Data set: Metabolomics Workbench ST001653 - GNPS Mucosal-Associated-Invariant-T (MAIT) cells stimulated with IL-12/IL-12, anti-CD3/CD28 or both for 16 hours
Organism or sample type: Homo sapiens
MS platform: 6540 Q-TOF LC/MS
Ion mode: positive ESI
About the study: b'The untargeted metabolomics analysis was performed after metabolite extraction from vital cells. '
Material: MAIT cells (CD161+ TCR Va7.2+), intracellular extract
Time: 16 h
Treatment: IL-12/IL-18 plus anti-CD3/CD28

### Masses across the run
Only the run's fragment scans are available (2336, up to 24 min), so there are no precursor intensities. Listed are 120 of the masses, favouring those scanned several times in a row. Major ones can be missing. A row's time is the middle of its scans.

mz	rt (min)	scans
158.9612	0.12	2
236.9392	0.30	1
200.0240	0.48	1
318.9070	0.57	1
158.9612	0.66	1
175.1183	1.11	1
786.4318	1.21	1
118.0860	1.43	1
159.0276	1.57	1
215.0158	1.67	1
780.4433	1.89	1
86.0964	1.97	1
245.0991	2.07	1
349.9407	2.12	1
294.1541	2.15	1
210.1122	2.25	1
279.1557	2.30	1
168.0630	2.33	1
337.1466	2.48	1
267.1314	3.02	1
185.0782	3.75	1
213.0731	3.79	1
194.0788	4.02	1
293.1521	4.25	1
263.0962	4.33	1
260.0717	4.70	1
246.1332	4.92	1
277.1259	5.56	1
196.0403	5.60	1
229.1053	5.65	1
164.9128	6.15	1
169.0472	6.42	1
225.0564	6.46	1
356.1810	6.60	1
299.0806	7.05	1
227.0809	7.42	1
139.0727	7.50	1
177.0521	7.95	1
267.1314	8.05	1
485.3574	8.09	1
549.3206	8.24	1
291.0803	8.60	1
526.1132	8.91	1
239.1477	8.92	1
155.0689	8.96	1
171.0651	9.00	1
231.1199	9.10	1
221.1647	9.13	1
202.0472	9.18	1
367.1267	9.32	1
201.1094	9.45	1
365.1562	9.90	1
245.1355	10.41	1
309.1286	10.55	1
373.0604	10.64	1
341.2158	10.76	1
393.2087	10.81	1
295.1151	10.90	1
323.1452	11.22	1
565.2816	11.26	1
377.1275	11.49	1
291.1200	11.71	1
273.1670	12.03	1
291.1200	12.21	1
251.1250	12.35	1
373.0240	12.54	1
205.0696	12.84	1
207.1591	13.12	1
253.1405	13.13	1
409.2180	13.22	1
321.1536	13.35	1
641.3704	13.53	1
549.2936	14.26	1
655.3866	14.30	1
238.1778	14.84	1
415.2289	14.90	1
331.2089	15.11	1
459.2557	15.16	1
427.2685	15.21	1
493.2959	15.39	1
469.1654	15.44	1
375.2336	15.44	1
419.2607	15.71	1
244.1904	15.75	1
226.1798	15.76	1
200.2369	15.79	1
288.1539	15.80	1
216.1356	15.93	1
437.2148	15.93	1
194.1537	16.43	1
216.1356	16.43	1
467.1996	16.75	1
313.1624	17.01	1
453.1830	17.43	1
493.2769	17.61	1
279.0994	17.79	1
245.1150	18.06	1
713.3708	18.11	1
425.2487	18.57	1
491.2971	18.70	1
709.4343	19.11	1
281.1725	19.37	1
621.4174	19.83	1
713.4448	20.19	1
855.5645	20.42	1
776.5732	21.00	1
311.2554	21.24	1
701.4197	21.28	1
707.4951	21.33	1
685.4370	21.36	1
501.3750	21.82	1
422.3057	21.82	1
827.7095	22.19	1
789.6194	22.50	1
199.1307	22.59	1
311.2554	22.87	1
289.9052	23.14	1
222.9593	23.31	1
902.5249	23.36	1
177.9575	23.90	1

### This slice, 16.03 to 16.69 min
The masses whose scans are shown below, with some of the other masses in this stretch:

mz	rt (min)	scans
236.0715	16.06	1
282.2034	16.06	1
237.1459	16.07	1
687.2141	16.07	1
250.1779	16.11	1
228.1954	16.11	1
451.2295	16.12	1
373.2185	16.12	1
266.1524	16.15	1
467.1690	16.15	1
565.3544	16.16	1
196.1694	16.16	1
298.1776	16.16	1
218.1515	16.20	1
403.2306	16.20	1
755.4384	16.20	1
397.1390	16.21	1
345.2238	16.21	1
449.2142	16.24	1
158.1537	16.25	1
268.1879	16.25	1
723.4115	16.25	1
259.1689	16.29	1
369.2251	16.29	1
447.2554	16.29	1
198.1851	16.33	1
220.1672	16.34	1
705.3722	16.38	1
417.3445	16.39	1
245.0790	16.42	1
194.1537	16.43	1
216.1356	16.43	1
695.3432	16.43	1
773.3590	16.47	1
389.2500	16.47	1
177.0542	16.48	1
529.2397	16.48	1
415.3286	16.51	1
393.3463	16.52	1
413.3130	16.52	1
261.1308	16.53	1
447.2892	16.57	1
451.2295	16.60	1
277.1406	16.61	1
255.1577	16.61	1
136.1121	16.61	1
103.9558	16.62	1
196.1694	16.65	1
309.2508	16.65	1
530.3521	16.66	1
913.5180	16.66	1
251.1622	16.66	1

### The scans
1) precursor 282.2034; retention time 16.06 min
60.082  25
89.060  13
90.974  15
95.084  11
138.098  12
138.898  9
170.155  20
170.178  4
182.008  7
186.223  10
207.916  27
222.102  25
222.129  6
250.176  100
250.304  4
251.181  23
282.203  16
Losses from the precursor: CH4O to 250.176. Small ions: 170.155 C10H20NO+, 89.060 C4H9O2+.

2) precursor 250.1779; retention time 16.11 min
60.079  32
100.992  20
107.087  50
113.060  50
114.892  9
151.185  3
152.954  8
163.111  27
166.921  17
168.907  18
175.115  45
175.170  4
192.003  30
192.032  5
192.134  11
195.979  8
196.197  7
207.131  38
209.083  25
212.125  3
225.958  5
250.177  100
The ion is C13H25NNaO2+. Another ion of the same compound would help confirm this. Some main peaks are unassigned, so the spectrum may be mixed.

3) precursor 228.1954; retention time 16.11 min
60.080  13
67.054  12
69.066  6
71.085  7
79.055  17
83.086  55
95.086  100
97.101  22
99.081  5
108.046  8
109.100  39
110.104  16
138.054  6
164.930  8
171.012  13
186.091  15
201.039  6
The ion is C13H26NO2+. (p = 1.00).
Annotated peaks: 60.080 = C3H10N+; 67.054 = C5H7+; 71.085 = C5H11+; 83.086 = C6H11+; 95.086 = C7H11+; 97.101 = C7H13+; 99.081 = C6H11O+; 109.100 = C8H13+

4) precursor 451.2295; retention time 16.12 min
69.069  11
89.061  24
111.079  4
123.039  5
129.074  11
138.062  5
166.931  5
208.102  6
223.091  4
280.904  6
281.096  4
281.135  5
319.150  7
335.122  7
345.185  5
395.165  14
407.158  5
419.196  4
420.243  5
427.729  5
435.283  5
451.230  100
Tentative composition C22H36NaO8+. This scan alone may not settle the call.

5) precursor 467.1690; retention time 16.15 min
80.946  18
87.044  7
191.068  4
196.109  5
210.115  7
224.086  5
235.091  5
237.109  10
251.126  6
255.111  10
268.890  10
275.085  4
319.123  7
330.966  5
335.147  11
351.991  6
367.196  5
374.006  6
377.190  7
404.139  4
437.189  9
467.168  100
Tentative composition C24H28NaO8+. This scan alone may not settle the call.

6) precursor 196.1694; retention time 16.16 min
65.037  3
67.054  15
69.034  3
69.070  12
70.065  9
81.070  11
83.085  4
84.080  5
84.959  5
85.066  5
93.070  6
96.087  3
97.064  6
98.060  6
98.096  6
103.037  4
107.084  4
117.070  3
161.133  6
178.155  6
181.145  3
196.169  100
C12H22NO+; most likely C12H21NO as [M+H]+. No structure assigned. (p = 0.82).
Annotated peaks: 67.054 = C5H7+; 69.034 = C4H5O+; 69.070 = C5H9+; 70.065 = C4H8N+; 81.070 = C6H9+; 83.085 = C6H11+; 93.070 = C7H9+; 97.064 = C6H9O+ loss of C6H13N; 98.060 = C5H8NO+ loss of C7H14; 98.096 = C6H12N+ loss of C6H10O; 161.133 = C12H17+ loss of H2O + NH3; 196.169 = C12H22NO+ (precursor)
Ranked candidates for C12H21NO [M+H]+: 1,3-dimethyl-2-oxatricyclo[5.3.1.03,8]undecan-9-amine, CC12CC(N)C3C(CCCC3(C)O1)C2, p=0.19; 3-(1-aminoethyl)adamantan-1-ol, CC(N)C12CC3CC(CC(O)(C3)C1)C2, p=0.04; none of these, p=0.77

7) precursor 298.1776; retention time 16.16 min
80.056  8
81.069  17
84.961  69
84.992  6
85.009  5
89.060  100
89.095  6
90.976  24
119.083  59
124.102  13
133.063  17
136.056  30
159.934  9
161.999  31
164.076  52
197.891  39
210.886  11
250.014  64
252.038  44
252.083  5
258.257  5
Small ions: 89.060 C4H9O2+, 81.069 C6H9+.

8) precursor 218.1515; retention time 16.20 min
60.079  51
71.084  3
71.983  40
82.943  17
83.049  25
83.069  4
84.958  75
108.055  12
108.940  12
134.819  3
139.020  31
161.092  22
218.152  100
Elutes with scan 6, and together they fit one molecule, C12H21NO, as [M+H]+ there and [M+Na]+ here. So this ion is probably C12H21NNaO+.

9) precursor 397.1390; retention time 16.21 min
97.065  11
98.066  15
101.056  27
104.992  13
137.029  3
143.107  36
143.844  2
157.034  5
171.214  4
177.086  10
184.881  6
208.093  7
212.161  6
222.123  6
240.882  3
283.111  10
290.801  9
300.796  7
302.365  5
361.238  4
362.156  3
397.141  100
Small ions: 143.107 C8H15O2+, 97.065 C6H9O+.

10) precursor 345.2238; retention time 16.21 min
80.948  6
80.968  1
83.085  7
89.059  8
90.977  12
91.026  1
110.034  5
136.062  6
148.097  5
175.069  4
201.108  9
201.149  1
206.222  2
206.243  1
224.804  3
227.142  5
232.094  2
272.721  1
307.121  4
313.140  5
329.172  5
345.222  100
Small ions: 110.034 C4H4N3O+, 83.085 C6H11+.

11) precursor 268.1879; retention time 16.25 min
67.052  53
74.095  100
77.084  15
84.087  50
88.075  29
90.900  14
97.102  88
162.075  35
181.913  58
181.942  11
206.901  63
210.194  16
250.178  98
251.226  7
Losses from the precursor: H2O to 250.178. Small ions: 97.102 C7H13+, 88.075 C4H10NO+.

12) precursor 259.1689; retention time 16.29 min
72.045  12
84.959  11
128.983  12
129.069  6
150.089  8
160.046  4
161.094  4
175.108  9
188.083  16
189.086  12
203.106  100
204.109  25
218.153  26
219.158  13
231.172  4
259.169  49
C17H23O2+; most likely C17H22O2 as [M+H]+. No structure assigned. (p = 0.82).
Annotated peaks: 188.083 = C12H12O2+•; 203.106 = C13H15O2+ loss of C4H8; 259.169 = C17H23O2+ (precursor)
Ranked candidates for C17H22O2 [M+H]+: 3,4-bis(3-methylbut-2-enyl)benzoic acid, CC(C)=CCc1ccc(C(=O)O)cc1CC=C(C)C, p=0.20; none of these, p=0.80

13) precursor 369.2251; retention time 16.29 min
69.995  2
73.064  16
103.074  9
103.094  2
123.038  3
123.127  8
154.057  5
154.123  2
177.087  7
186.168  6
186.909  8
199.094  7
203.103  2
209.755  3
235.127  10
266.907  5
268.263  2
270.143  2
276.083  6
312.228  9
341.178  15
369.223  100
Tentative composition C18H34NaO6+.

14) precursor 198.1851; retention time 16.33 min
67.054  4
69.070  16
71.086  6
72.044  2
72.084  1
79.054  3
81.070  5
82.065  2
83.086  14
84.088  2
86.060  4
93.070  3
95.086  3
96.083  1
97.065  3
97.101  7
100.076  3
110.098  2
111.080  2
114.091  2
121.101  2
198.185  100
C12H24NO+; most likely C12H23NO as [M+H]+. No structure assigned. (p = 1.00).
Annotated peaks: 67.054 = C5H7+; 69.070 = C5H9+; 71.086 = C5H11+; 72.044 = C3H6NO+; 79.054 = C6H7+; 81.070 = C6H9+; 82.065 = C5H8N+; 83.086 = C6H11+; 86.060 = C4H8NO+; 93.070 = C7H9+; 95.086 = C7H11+; 97.065 = C6H9O+; 97.101 = C7H13+; 100.076 = C5H10NO+ loss of C7H14; 111.080 = C7H11O+ loss of C5H13N; 114.091 = C6H12NO+ loss of C6H12; 121.101 = C9H13+; 198.185 = C12H24NO+ (precursor)
Ranked candidates for C12H23NO [M+H]+: Azacyclotridecan-2-one, O=C1CCCCCCCCCCCN1, p=0.30; 4-nonylazetidin-2-one, CCCCCCCCCC1CC(=O)N1, p=0.05; N-Octyl-2-pyrrolidone, CCCCCCCCN1CCCC1=O, p=0.04; none of these, p=0.61

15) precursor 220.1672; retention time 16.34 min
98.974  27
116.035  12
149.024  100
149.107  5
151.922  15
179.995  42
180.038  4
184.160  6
Elutes with scan 14, and the two masses fit one molecule, C12H23NO, as [M+H]+ there and [M+Na]+ here. That would make the ion C12H23NNaO+.

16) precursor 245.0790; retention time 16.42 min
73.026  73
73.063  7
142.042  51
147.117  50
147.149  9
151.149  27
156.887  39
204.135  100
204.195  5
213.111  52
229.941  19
Tentative composition C12H14NaO4+. Another ion of the same compound would help confirm this. Some main peaks are unassigned, so the spectrum may be mixed.

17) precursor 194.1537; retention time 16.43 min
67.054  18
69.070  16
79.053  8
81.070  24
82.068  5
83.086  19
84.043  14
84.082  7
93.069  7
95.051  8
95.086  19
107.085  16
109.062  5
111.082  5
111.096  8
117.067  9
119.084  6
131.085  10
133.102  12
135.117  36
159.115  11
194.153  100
C12H20NO+; most likely C12H19NO as [M+H]+. No structure assigned. (p = 0.76).
Annotated peaks: 67.054 = C5H7+; 69.070 = C5H9+; 81.070 = C6H9+; 83.086 = C6H11+; 93.069 = C7H9+; 95.086 = C7H11+ loss of C5H9NO; 107.085 = C8H11+ loss of C4H9NO; 131.085 = C10H11+; 133.102 = C10H13+ loss of C2H7NO; 135.117 = C10H15+ loss of C2H5NO; 194.153 = C12H20NO+ (precursor)

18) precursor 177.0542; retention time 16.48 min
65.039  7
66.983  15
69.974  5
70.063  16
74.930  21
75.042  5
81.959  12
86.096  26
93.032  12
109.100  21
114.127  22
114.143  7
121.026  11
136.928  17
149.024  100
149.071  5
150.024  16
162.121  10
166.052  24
Small ions: 65.039 C5H5+.

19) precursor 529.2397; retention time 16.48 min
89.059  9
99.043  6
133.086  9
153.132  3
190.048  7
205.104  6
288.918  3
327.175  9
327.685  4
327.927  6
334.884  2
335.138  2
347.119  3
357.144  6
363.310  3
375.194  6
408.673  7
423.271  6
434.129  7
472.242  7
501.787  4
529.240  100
Tentative composition C27H38NaO9+.

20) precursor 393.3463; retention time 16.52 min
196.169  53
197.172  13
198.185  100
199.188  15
Ranked ion formulas (unconfirmed): C24H45N2O2+ 0.60. The first would be C24H44N2O2 as [M+H]+. If C24H45N2O2+: assigned product ions: 198.185 C12H24NO+, 196.169 C12H22NO+.

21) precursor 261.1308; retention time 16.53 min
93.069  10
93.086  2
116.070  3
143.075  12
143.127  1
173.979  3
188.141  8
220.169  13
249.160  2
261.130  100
Small ions: 116.070 C5H10NO2+, 93.069 C7H9+.

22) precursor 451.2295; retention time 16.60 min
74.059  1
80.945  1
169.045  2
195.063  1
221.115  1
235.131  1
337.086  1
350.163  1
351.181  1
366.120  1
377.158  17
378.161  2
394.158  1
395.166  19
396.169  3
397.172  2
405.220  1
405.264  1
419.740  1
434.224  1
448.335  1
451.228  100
Tentative composition C22H36NaO8+. (p = 0.63).
Annotated peaks: 195.063 = C8H12NaO4+; 221.115 = C11H18NaO3+; 235.131 = C12H20NaO3+; 351.181 = C19H27O6+; 377.158 = C18H26NaO7+ loss of C4H10O; 395.166 = C18H28NaO8+ loss of C4H8; 451.228 = C22H36NaO8+ (precursor)

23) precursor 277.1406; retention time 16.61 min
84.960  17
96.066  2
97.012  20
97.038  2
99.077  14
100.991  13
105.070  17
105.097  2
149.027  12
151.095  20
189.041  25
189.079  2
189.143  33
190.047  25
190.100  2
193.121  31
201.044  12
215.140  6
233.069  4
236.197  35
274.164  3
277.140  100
Tentative composition C14H22NaO4+. Another ion of the same compound would help confirm this. Some main peaks are unassigned, so the spectrum may be mixed.

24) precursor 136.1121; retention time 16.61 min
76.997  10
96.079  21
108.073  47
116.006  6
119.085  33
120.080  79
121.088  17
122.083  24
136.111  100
The ion is C9H14N+. (p = 0.99).
Annotated peaks: 119.085 = C9H11+ loss of NH3; 120.080 = C8H10N+ loss of CH4; 121.088 = C8H11N+•; 136.111 = C9H14N+ (precursor)

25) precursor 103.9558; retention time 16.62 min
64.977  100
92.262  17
Reads as inorganic or metal-containing ion. This scan alone may not settle the call. (p = 0.75)

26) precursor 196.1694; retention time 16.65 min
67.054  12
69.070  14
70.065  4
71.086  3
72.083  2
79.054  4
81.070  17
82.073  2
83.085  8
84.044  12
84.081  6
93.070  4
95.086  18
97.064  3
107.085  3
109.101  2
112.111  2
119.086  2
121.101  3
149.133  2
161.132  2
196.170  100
The ion is C12H22NO+. (p = 0.99).
Annotated peaks: 67.054 = C5H7+; 69.070 = C5H9+; 70.065 = C4H8N+; 71.086 = C5H11+; 79.054 = C6H7+; 81.070 = C6H9+; 83.085 = C6H11+; 84.044 = C4H6NO+; 84.081 = C5H10N+; 93.070 = C7H9+; 95.086 = C7H11+; 97.064 = C6H9O+ loss of C6H13N; 107.085 = C8H11+ loss of C4H11NO; 109.101 = C8H13+ loss of C4H9NO; 119.086 = C9H11+; 121.101 = C9H13+ loss of C3H9NO; 149.133 = C11H17+ loss of CH5NO; 161.132 = C12H17+ loss of H2O + NH3; 196.170 = C12H22NO+ (precursor)

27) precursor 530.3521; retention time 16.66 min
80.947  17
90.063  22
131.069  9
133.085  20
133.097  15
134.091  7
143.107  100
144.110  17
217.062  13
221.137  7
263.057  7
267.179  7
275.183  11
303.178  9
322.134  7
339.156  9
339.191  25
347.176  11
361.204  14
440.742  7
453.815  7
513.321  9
Small ions: 143.107 C8H15O2+, 133.097 C5H13N2O2+.

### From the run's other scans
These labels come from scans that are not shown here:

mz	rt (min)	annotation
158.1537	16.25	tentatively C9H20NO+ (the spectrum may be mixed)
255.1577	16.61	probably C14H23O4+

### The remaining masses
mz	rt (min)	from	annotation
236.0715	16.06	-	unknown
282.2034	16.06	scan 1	unknown
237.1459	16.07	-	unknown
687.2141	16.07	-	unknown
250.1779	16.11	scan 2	probably C13H25NNaO2+ (the spectrum may be mixed)
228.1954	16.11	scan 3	C13H26NO2+
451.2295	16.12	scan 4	tentatively C22H36NaO8+
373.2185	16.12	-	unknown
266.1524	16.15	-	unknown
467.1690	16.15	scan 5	tentatively C24H28NaO8+
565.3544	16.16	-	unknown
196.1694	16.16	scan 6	probably C12H21NO [M+H]+
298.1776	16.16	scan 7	unknown
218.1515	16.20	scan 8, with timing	probably [M+Na]+ of the molecule that gives 196.1694 (C12H21NO)
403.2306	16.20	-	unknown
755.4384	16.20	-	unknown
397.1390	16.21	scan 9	unknown
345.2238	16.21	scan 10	unknown
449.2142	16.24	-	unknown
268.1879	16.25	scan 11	unknown
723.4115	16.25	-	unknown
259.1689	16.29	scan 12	probably C17H22O2 [M+H]+
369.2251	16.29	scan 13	tentatively C18H34NaO6+
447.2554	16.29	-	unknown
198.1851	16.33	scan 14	probably C12H23NO [M+H]+
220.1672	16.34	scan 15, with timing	probably [M+Na]+ of the molecule that gives 198.1851 (C12H23NO)
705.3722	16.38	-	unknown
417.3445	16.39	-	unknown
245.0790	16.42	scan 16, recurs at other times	tentatively C12H14NaO4+ (the spectrum may be mixed) (perhaps background, or a peak's tail)
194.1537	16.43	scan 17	probably C12H19NO [M+H]+
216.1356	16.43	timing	probably [M+Na]+ of the molecule that gives 194.1537 (C12H19NO)
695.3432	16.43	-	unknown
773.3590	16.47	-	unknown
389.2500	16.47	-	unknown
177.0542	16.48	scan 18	unknown
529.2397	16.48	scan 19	tentatively C27H38NaO9+
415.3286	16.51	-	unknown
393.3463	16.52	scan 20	unknown
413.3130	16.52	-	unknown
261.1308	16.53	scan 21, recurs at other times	unknown (perhaps background, or a peak's tail)
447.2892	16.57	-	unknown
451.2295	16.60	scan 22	tentatively C22H36NaO8+
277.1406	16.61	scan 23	tentatively C14H22NaO4+ (the spectrum may be mixed)
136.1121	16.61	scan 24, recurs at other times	C9H14N+ (perhaps background, or a peak's tail)
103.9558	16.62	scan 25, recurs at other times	probably an inorganic or metal-containing ion (perhaps background, or a peak's tail)
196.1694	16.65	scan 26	C12H22NO+
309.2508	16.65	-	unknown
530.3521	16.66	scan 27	unknown
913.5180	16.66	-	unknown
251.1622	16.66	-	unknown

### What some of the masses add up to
- At 16.16 min, 2 masses probably come from one molecule, C12H21NO: 196.1694 [M+H]+ and 218.1515 [M+Na]+.
- At 16.33 min, 2 masses probably come from one molecule, C12H23NO: 198.1851 [M+H]+ and 220.1672 [M+Na]+.
- At 16.43 min, 2 masses probably come from one molecule, C12H19NO: 194.1537 [M+H]+ and 216.1356 [M+Na]+.